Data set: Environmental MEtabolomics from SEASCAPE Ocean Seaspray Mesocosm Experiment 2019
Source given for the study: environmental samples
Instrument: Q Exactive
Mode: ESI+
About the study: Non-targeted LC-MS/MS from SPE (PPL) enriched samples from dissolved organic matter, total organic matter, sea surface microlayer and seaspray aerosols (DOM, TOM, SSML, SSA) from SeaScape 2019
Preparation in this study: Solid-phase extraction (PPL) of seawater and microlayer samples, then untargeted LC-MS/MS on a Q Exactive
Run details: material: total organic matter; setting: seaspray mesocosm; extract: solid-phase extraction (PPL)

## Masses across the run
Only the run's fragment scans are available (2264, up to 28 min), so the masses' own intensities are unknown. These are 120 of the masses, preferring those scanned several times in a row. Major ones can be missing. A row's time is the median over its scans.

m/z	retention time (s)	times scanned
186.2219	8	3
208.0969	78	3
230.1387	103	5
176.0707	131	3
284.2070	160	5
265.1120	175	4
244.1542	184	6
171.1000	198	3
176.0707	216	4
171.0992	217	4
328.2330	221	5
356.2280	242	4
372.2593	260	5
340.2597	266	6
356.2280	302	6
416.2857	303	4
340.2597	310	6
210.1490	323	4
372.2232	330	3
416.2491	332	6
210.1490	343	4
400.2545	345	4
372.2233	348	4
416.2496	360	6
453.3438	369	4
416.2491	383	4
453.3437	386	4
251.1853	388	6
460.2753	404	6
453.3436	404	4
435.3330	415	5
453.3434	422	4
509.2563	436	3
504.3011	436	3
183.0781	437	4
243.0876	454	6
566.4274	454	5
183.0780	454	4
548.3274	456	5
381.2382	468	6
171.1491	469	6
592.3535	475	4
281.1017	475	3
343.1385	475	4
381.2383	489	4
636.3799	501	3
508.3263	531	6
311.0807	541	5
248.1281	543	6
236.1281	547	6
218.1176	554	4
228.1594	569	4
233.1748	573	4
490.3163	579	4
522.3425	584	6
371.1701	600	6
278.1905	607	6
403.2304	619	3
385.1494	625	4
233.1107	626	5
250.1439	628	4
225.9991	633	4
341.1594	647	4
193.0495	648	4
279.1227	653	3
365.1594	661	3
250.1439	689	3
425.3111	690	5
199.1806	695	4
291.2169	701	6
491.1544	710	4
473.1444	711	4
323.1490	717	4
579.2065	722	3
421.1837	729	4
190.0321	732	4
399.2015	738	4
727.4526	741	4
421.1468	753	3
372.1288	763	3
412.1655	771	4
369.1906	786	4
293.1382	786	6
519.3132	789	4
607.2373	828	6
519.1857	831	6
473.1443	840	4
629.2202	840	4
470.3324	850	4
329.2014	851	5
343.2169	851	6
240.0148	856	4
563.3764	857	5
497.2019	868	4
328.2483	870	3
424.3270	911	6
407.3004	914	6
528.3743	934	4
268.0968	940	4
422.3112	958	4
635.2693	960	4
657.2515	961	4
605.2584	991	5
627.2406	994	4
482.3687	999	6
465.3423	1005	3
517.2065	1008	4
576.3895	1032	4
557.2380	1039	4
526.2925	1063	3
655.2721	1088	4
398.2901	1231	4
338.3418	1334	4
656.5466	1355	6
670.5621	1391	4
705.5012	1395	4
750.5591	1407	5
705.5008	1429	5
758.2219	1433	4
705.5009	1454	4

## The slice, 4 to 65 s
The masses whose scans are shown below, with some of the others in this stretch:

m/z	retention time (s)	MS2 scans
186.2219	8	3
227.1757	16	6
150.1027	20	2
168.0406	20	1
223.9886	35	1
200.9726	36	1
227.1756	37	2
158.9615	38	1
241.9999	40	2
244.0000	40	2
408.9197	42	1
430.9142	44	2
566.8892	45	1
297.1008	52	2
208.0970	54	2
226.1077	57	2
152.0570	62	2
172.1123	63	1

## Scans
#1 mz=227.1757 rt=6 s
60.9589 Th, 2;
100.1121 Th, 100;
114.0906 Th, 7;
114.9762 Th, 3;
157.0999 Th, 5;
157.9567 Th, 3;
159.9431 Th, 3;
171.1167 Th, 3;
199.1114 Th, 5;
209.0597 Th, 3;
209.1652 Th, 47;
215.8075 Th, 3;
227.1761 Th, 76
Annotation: Precursor loses H2O to 209.1652. Fragment formulas: 209.1652 C12H21N2O+, 100.1121 C6H14N+. Likely formula C12H22N2O2 ([M+H]+, ion C12H23N2O2+). Confidence 0.82.
Possible structures for C12H22N2O2 [M+H]+ (probability): 1,8-diazacyclotetradecane-2,7-dione, O=C1CCCCC(=O)NCCCCCCN1 44% | something else 56%

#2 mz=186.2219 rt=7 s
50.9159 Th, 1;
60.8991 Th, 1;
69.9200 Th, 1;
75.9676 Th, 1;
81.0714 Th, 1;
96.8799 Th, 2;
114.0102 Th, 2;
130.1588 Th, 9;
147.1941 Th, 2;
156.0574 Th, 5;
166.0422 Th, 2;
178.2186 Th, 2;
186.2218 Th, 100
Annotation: Precursor loses C4H8 to 130.1588. Ion formula C12H28N+; adduct and structure open. This scan alone may not settle the call.

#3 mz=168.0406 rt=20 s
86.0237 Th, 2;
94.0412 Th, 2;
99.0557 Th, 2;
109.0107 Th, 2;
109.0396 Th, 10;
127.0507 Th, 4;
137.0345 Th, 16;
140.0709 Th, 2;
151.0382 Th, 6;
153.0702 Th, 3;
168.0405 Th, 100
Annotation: Precursor loses C2H2O3 to 94.0412. By mass alone: 109.0396 C5H5N2O+, 86.0237 C3H4NO2+. No formula scored well. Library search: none.

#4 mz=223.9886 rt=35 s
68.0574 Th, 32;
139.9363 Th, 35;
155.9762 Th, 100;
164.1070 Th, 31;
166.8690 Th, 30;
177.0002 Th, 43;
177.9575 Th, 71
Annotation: Likely inorganic or metal-containing ion. Confidence 0.65.

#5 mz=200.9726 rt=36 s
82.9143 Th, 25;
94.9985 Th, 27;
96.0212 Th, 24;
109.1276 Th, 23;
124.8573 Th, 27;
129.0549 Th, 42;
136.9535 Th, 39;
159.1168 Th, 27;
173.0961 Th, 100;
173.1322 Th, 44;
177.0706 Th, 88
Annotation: No formula scored well. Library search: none.

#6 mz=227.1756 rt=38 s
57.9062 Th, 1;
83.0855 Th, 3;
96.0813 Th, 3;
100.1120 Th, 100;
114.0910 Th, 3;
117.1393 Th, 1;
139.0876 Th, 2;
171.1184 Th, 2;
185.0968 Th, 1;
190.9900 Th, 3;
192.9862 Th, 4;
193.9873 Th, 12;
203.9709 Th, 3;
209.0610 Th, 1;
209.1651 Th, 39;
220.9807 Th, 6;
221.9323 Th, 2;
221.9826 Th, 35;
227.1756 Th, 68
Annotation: Precursor loses H2O to 209.1651. [M+H]+ of C12H22N2O2; best candidate, uncertain: 1,8-diazacyclotetradecane-2,7-dione, O=C1CCCCC(=O)NCCCCCCN1. This scan alone may not settle the call. Confidence 0.59.
Possible structures for C12H22N2O2 [M+H]+ (probability): 1,8-diazacyclotetradecane-2,7-dione, O=C1CCCCC(=O)NCCCCCCN1 59% | something else 41%

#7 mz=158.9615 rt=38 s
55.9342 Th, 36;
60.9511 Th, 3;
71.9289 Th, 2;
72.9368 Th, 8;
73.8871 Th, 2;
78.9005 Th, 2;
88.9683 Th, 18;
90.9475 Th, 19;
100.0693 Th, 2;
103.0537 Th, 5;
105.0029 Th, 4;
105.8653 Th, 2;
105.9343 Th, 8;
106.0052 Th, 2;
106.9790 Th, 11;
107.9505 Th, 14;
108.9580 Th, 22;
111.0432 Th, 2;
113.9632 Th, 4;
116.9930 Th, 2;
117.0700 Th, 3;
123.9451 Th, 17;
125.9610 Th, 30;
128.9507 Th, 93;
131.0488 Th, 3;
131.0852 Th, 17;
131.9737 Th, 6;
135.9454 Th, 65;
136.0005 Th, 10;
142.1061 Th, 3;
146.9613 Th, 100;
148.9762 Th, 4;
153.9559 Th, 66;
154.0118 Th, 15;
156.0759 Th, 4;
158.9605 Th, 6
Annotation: Likely salt cluster ion. Confidence 0.80.

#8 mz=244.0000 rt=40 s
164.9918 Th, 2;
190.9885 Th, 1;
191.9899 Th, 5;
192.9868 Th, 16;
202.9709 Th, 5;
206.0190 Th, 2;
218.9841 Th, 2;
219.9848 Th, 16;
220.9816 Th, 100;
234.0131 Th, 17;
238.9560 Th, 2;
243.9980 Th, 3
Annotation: Likely inorganic or metal-containing ion. Confidence 0.80.

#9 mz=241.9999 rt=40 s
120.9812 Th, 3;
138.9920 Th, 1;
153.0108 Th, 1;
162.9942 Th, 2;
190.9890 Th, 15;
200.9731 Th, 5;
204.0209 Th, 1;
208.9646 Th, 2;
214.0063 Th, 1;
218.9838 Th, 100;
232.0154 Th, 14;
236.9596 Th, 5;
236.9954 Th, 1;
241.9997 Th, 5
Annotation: Likely inorganic or metal-containing ion. Confidence 0.80.

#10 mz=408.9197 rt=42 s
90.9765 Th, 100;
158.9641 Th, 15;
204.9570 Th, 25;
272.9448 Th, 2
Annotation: Likely inorganic or metal-containing ion. Confidence 0.80.

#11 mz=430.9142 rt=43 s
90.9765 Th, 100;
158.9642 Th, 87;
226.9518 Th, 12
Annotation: Likely salt cluster ion. Confidence 0.84.

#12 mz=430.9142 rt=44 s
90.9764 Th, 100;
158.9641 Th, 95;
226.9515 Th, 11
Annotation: Likely salt cluster ion. Confidence 0.84.

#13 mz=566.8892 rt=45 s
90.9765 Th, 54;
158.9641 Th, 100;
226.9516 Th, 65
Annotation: Likely salt cluster ion. Confidence 0.80.

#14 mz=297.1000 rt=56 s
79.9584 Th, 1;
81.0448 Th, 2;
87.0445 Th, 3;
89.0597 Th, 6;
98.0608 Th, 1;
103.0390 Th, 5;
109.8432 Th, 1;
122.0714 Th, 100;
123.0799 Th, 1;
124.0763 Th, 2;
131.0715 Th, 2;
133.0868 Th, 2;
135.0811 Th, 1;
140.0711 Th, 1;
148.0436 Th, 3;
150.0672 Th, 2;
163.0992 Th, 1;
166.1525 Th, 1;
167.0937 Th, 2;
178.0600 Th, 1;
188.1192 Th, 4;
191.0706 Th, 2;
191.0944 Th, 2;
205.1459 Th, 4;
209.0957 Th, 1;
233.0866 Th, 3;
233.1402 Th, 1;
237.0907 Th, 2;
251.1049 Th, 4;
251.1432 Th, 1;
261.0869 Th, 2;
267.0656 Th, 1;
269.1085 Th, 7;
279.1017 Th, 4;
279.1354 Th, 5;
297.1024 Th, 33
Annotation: By mass alone: 122.0714 C6H8N3+, 103.0390 C4H7O3+, 89.0597 C4H9O2+. No formula scored well. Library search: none.

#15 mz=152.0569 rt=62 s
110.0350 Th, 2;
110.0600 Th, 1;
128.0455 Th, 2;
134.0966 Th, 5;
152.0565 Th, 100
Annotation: Ion formula probably C5H6N5O+. This scan alone may not settle the call.

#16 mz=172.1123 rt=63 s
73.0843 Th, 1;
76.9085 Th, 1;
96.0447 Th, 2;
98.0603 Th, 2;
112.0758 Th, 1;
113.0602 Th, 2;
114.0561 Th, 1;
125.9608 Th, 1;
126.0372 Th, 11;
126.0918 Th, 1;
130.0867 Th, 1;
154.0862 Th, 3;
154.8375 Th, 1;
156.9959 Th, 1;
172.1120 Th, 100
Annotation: Ion formula probably C12H14N+. This scan alone may not settle the call.

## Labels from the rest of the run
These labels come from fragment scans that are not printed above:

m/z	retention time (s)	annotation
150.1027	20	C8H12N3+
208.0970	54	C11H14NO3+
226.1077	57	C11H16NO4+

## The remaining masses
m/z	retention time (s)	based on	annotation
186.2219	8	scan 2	probably C12H28N+
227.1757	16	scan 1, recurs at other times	probably C12H22N2O2 [M+H]+ (perhaps background, or a peak's tail)
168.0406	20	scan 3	unlabelled
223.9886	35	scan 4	probably an inorganic or metal-containing ion
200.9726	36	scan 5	unlabelled
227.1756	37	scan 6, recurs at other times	tentatively 1,8-diazacyclotetradecane-2,7-dione, C12H22N2O2 [M+H]+, usually a lab contaminant (perhaps background, or a peak's tail)
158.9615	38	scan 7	probably a salt cluster ion
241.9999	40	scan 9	probably an inorganic or metal-containing ion
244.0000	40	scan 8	probably an inorganic or metal-containing ion
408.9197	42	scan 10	probably an inorganic or metal-containing ion
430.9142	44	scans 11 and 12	probably a salt cluster ion
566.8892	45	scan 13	probably a salt cluster ion
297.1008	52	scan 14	unlabelled
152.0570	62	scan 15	tentatively C5H6N5O+
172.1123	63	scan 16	tentatively C12H14N+